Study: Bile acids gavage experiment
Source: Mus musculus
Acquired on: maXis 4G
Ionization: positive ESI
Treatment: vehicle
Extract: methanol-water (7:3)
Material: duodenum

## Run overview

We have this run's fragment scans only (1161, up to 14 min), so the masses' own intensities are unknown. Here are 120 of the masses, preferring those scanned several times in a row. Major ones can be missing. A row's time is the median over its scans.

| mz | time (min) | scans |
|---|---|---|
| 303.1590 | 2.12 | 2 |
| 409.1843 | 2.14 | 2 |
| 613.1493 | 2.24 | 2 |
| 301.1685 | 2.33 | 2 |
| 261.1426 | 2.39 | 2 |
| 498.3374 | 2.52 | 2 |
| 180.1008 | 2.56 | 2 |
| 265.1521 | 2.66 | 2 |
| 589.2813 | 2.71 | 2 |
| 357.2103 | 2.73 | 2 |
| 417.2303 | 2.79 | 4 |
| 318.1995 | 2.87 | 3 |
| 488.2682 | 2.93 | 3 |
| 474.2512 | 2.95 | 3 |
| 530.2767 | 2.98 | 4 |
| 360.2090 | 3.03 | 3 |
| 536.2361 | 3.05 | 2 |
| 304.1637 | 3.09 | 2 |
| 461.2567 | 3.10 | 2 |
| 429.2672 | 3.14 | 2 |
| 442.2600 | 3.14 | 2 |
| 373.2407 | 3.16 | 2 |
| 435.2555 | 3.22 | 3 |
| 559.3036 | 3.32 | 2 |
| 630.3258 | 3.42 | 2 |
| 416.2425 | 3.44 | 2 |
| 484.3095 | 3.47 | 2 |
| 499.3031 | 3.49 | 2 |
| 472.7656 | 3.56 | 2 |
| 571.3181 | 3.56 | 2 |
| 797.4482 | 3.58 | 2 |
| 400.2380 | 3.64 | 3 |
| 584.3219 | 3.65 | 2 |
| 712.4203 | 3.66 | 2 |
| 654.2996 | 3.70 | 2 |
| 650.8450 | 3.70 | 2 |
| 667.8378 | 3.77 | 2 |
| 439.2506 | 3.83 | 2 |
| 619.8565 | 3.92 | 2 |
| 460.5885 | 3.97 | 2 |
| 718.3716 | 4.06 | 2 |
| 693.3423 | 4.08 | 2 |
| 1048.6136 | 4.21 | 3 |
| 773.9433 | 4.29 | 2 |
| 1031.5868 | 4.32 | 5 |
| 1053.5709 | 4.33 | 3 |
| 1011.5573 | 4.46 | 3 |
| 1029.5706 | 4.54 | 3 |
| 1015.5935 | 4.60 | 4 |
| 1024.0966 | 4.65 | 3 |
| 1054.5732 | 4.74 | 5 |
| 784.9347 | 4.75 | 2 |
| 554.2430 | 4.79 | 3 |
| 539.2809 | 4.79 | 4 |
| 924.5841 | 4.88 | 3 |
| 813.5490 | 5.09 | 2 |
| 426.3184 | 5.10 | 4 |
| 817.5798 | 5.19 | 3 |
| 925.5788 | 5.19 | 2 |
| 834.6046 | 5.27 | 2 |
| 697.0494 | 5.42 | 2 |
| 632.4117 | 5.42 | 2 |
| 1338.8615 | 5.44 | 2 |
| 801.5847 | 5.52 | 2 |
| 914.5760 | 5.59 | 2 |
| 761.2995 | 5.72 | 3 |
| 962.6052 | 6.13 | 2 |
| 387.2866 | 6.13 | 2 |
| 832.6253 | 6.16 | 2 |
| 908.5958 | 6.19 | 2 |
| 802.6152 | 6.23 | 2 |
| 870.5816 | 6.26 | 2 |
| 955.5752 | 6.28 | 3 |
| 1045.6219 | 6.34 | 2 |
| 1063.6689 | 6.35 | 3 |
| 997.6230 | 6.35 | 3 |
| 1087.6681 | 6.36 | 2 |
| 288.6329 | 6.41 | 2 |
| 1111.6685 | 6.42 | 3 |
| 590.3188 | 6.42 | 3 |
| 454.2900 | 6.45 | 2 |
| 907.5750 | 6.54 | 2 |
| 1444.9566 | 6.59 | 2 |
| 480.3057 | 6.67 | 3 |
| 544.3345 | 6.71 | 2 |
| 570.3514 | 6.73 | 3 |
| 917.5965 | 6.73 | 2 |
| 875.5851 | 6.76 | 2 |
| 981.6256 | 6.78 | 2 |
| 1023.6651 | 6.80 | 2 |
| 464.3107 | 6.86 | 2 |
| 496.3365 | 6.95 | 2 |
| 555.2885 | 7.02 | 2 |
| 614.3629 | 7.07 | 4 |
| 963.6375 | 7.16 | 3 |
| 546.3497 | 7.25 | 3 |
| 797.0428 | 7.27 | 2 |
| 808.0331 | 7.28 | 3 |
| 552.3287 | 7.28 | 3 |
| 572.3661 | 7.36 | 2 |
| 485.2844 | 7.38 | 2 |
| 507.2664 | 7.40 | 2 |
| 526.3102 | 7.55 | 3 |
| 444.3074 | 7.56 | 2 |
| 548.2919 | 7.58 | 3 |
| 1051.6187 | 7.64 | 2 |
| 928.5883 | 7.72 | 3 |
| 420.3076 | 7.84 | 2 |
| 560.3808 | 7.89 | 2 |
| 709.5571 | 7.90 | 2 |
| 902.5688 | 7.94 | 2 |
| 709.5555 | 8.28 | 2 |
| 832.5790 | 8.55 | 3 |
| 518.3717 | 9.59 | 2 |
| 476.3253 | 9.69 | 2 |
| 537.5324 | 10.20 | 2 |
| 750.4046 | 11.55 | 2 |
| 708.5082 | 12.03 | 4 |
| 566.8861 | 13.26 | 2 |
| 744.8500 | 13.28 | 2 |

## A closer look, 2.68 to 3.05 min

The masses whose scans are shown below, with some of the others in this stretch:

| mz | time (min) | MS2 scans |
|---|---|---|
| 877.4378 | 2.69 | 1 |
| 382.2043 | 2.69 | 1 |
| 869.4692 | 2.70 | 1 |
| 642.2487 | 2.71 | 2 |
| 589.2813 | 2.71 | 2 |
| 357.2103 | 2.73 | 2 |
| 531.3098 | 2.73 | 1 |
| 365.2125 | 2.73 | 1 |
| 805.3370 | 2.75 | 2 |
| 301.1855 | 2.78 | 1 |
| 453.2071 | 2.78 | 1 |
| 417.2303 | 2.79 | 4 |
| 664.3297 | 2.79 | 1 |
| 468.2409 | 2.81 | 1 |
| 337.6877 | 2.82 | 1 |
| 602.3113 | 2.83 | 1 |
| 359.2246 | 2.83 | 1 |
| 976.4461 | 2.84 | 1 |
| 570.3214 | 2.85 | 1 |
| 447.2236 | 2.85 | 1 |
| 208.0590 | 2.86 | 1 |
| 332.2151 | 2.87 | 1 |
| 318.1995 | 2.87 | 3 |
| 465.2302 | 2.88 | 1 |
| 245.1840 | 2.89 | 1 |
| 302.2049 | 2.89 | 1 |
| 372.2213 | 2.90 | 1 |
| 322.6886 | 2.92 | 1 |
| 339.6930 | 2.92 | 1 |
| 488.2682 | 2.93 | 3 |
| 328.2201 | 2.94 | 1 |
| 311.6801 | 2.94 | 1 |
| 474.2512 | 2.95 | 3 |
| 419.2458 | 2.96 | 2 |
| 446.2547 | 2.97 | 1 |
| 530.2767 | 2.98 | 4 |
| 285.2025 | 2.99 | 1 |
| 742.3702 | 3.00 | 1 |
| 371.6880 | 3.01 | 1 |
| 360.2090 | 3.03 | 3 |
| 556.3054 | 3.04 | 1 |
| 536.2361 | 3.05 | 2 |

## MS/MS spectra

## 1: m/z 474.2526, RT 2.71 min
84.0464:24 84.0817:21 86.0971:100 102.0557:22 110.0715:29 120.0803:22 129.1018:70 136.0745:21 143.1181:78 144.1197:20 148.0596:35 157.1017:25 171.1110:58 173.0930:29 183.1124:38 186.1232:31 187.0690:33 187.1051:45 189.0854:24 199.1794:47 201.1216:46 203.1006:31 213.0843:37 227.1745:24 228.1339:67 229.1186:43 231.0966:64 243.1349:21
Small ions: 157.1017 C12H13+, 143.1181 C7H15N2O+, 120.0803 C8H10N+, 102.0557 C4H8NO2+, 86.0971 C5H12N+. Often a marker: 120.0803 (phenylalanine immonium), 86.0971 (leucine or isoleucine immonium); isomers are possible.

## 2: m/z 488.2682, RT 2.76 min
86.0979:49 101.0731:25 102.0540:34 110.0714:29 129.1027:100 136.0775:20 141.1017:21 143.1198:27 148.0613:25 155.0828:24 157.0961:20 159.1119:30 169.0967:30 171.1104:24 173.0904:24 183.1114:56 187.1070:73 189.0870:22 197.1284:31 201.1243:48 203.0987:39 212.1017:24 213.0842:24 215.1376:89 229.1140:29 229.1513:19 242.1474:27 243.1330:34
Small ions: 129.1027 C6H13N2O+, 102.0540 C4H8NO2+.

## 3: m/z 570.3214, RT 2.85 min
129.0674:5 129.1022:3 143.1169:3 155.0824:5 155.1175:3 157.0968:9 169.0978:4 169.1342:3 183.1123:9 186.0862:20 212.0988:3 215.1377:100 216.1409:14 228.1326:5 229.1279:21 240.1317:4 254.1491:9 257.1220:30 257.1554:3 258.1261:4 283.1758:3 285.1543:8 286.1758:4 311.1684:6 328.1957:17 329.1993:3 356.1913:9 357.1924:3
Likely formula C25H43N7O8 ([M+H]+, ion C25H44N7O8+). Likely class: Polypeptides.
Peaks: 356.1913 C15H26N5O5+; 257.1220 C9H21O8+; 254.1491 C12H20N3O3+; 229.1279 C9H17N4O3+; 215.1377 C10H19N2O3+; 186.0862 C7H12N3O3+; 183.1123 C9H15N2O2+; 157.0968 C7H13N2O2+

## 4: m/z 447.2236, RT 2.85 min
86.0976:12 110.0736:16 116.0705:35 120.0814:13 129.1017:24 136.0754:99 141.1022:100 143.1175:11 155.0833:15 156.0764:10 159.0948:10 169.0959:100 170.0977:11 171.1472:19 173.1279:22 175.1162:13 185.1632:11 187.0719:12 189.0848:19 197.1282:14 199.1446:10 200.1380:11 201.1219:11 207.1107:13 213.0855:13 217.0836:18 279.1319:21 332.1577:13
Tentative formulas, best first: C19H33N6NaO3P+, score 0.12. Small ions: 141.1022 C7H13N2O+, 120.0814 C8H10N+, 116.0705 C5H10NO2+.

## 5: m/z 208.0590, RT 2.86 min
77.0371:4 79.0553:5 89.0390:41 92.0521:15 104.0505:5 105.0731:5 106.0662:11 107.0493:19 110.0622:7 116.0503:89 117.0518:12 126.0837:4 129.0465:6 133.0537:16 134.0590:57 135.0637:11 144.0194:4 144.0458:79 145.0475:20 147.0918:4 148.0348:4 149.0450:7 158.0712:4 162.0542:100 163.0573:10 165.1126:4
Composition C10H10NO4+; not identified further. Another ion of the same compound would help confirm this.

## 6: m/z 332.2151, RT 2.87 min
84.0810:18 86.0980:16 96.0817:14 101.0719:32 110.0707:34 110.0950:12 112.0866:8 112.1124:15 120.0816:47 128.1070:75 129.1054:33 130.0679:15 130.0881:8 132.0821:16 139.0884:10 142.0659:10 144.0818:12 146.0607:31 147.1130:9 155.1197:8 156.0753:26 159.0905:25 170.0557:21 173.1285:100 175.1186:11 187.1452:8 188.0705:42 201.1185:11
Small ions: 159.0905 C10H11N2+, 128.1070 C7H14NO+, 112.1124 C7H14N+, 110.0707 C5H8N3+, 84.0810 C5H10N+. Often a marker: 159.0905 (tryptophan immonium), 110.0707 (histidine immonium), 84.0810 (lysine or pipecolate immonium); isomers are possible.

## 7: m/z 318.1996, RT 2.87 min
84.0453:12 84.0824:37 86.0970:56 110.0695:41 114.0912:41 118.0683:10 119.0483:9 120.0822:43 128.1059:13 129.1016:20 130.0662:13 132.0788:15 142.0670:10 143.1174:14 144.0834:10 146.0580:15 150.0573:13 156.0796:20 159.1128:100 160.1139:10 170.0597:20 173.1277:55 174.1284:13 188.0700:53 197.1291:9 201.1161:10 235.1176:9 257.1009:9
Likely formula C14H27N3O5 ([M+H]+, ion C14H28N3O5+).
Peaks: 197.1291 C10H17N2O2+; 173.1277 C8H17N2O2+; 170.0597 C11H8NO+; 159.1128 C7H15N2O2+; 156.0796 C11H10N+; 143.1174 C7H15N2O+; 129.1016 C6H13N2O+; 128.1059 C7H14NO+; 119.0483 C8H7O+; 114.0912 C6H12NO+; 86.0970 C5H12N+

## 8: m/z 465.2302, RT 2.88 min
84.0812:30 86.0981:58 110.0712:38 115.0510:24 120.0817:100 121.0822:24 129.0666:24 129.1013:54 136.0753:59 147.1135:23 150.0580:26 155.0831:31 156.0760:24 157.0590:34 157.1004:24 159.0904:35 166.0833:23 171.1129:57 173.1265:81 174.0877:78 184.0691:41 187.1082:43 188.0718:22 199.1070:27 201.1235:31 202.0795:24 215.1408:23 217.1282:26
Ion formula probably C20H34N4NaO7+. Another ion of the same compound would help confirm this.
Peaks: 217.1282 C8H17N4O3+; 215.1408 C13H20NaO+; 202.0795 C5H13N3NaO4+; 199.1070 C9H15N2O3+; 184.0691 C5H11N3NaO3+; 171.1129 C8H15N2O2+; 166.0833 C7H13NNaO2+; 159.0904 C10H11N2+; 157.1004 C12H13+; 156.0760 C6H10N3O2+; 136.0753 C8H10NO+; 129.1013 C6H13N2O+; 110.0712 C5H8N3+; 84.0812 C5H10N+

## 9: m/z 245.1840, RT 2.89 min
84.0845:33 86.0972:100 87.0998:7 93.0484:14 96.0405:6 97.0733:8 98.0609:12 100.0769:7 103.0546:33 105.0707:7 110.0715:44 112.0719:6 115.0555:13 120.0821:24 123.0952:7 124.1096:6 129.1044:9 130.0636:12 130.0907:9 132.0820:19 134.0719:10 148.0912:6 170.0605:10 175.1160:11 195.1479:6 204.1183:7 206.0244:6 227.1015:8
Likely formula C12H24N2O3 ([M+H]+, ion C12H25N2O3+). Likely class: Carboxylic acids and derivatives. A better scan would help confirm this.
Candidates for C12H24N2O3 [M+H]+, with the chance of each: Leucylleucine, CC(C)CC(N)C(=O)NC(CC(C)C)C(=O)O: 0.06; H-Leu-Ile-OH, CCC(C)C(NC(=O)C(N)CC(C)C)C(=O)O: 0.04; not listed: 0.90
Peaks: 195.1479 C11H19N2O+; 103.0546 C8H7+; 86.0972 C5H12N+

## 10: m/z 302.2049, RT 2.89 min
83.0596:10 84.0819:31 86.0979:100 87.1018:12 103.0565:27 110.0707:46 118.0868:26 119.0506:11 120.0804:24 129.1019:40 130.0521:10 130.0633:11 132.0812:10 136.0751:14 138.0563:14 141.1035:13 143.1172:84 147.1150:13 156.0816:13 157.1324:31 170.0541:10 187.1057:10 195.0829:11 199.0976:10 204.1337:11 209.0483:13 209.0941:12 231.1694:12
Small ions: 118.0868 C5H12NO2+, 110.0707 C5H8N3+, 83.0596 C4H7N2+. Often a marker: 110.0707 (histidine immonium); isomers are possible.

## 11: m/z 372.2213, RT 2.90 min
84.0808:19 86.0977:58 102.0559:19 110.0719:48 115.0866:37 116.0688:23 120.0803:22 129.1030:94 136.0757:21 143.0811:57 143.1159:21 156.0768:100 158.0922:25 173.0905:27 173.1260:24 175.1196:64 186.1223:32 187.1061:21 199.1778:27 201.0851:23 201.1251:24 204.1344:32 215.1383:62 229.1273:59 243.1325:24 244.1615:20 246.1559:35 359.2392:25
Small ions: 143.0811 C6H11N2O2+, 136.0757 C8H10NO+, 120.0803 C8H10N+, 115.0866 C5H11N2O+, 84.0808 C5H10N+. Often a marker: 136.0757 (tyrosine immonium), 120.0803 (phenylalanine immonium), 84.0808 (lysine or pipecolate immonium); isomers are possible.

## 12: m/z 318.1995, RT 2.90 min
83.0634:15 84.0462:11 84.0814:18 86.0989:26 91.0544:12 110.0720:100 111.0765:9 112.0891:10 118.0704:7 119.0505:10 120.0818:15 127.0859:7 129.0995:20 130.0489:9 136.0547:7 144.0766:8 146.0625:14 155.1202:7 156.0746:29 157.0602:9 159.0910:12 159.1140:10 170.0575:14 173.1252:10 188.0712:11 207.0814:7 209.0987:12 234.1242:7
Composition C14H28N3O5+; not identified further. A better scan would help confirm this.

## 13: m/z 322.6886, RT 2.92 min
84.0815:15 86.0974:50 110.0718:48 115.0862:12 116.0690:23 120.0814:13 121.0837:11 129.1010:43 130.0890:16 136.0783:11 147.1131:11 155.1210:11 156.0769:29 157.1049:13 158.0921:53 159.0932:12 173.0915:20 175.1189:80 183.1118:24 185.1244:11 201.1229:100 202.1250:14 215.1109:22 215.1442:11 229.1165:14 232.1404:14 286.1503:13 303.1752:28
Small ions: 120.0814 C8H10N+, 115.0862 C5H11N2O+, 84.0815 C5H10N+. Often a marker: 84.0815 (lysine or pipecolate immonium); isomers are possible.

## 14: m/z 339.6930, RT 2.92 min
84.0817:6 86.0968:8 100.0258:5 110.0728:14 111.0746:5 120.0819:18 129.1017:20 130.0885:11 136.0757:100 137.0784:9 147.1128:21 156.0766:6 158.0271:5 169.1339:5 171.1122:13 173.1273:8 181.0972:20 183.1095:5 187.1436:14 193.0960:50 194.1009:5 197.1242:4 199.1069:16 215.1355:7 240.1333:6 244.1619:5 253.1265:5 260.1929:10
Small ions: 136.0757 C8H10NO+, 86.0968 C5H12N+. Often a marker: 136.0757 (tyrosine immonium); isomers are possible.

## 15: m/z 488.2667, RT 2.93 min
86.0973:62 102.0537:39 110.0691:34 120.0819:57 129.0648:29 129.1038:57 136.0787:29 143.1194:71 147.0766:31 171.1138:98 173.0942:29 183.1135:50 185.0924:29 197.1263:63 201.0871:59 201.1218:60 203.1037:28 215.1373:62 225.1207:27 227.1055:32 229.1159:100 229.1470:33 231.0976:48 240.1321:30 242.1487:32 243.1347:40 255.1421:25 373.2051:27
Ion formula probably C21H38N5O8+. A better scan would help confirm this.
Peaks: 373.2051 C16H29N4O6+; 243.1347 C11H19N2O4+; 242.1487 C11H20N3O3+; 231.0976 C9H15N2O5+; 229.1159 C8H15N5O3+•; 227.1055 C15H15O2+; 203.1037 C11H13N3O+•; 201.0871 C8H13N2O4+; 197.1263 C8H15N5O+•; 185.0924 C8H13N2O3+; 183.1135 C9H15N2O2+; 173.0942 C10H11N3+•; 147.0766 C5H11N2O3+; 129.0648 C5H9N2O2+

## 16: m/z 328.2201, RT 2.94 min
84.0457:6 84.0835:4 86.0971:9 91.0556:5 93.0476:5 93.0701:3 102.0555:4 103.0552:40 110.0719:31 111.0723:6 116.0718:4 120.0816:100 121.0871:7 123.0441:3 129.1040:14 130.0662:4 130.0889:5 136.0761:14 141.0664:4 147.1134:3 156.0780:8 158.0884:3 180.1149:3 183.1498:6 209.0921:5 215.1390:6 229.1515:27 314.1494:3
Ion formula probably C16H30N3O4+. A better scan would help confirm this.

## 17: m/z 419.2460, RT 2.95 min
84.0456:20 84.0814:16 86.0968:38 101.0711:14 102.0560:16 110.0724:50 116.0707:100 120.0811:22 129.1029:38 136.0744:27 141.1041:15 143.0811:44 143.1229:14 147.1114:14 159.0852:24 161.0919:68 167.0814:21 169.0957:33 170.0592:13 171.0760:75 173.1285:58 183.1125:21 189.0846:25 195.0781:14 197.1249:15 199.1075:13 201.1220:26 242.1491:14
Ion formula probably C18H35N4O7+. A better scan would help confirm this.
Candidates for C18H34N4O7 [M+H]+, with the chance of each: CC(C)CC(NC(=O)C(NC(=O)C(NC(=O)C(N)CO)C(C)O)C(C)C)C(=O)O: 0.14; CCC(C)C(NC(=O)C(NC(=O)C(NC(=O)C(N)CO)C(C)O)C(C)C)C(=O)O (in silico): 0.03; not listed: 0.83
Peaks: 242.1491 C11H20N3O3+; 201.1220 C9H17N2O3+; 199.1075 C9H15N2O3+; 197.1249 C5H17N4O4+; 195.0781 C12H9N3+•; 183.1125 C9H15N2O2+; 173.1285 C8H17N2O2+; 171.0760 C7H11N2O3+; 170.0592 C11H8NO+; 169.0957 C8H13N2O2+; 167.0814 C8H11N2O2+; 161.0919 C6H13N2O3+; 143.0811 C6H11N2O2+; 129.1029 C6H13N2O+; 120.0811 C8H10N+; 116.0707 C5H10NO2+; 101.0711 C4H9N2O+; 86.0968 C5H12N+; 84.0814 C5H10N+

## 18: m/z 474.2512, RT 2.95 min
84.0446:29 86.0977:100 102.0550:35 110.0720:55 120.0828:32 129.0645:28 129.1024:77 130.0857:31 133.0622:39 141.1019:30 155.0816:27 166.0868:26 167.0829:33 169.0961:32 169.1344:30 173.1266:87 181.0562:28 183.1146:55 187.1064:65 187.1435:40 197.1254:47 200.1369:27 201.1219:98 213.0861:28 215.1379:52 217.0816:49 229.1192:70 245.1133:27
Small ions: 166.0868 C9H12NO2+, 129.1024 C6H13N2O+, 102.0550 C4H8NO2+, 84.0446 C4H6NO+. Often a marker: 84.0446 (glutamate or glutamine fragment); isomers are possible.

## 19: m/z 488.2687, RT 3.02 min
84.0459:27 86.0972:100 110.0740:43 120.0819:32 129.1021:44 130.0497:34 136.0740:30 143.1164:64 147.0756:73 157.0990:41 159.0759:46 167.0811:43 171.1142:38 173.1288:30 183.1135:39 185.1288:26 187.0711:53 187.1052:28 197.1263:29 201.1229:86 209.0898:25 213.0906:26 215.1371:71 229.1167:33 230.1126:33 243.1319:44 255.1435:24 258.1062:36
Likely formula C21H37N5O8 ([M+H]+, ion C21H38N5O8+). A better scan would help confirm this.
Peaks: 258.1062 C10H16N3O5+; 230.1126 C9H16N3O4+; 229.1167 C10H17N2O4+; 213.0906 C14H13O2+; 201.1229 C9H17N2O3+; 197.1263 C8H15N5O+•; 187.0711 C7H11N2O4+; 185.1288 C9H17N2O2+; 183.1135 C9H15N2O2+; 173.1288 C8H17N2O2+; 167.0811 C8H11N2O2+; 159.0759 C6H11N2O3+; 147.0756 C5H11N2O3+; 136.0740 C6H8N4+•; 130.0497 C5H8NO3+; 129.1021 C6H13N2O+; 86.0972 C5H12N+

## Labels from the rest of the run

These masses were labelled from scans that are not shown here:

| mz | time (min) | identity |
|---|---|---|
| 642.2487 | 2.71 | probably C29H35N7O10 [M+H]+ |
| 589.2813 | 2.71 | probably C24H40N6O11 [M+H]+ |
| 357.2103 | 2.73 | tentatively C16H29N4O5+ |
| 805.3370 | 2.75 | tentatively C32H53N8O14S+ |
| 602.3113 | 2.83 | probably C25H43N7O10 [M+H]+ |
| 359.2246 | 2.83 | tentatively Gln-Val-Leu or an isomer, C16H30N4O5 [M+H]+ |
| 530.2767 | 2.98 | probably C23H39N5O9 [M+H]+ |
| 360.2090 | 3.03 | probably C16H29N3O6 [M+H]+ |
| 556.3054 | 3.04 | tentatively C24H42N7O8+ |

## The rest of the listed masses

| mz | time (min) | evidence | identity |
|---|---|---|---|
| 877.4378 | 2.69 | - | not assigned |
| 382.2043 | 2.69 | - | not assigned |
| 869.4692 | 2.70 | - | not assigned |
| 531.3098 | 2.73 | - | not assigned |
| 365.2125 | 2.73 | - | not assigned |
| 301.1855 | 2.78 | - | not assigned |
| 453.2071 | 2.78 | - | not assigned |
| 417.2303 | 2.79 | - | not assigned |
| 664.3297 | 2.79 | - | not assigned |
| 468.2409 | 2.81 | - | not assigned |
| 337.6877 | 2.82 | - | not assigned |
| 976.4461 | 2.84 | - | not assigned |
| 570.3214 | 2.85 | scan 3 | probably C25H43N7O8 [M+H]+ |
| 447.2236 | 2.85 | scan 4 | not assigned |
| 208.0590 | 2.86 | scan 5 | probably C10H10NO4+ |
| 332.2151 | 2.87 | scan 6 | not assigned |
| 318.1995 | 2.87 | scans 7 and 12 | probably C14H27N3O5 [M+H]+ |
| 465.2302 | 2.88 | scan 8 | tentatively C20H34N4NaO7+ |
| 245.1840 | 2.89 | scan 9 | probably C12H24N2O3 [M+H]+ |
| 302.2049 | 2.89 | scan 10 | not assigned |
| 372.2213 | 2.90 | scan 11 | not assigned |
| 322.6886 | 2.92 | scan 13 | not assigned |
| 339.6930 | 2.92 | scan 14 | not assigned |
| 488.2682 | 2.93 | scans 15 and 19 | probably C21H37N5O8 [M+H]+ |
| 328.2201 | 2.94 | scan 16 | tentatively C16H30N3O4+ |
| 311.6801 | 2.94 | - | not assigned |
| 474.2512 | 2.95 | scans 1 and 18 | not assigned |
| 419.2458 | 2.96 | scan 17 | tentatively C18H35N4O7+ |
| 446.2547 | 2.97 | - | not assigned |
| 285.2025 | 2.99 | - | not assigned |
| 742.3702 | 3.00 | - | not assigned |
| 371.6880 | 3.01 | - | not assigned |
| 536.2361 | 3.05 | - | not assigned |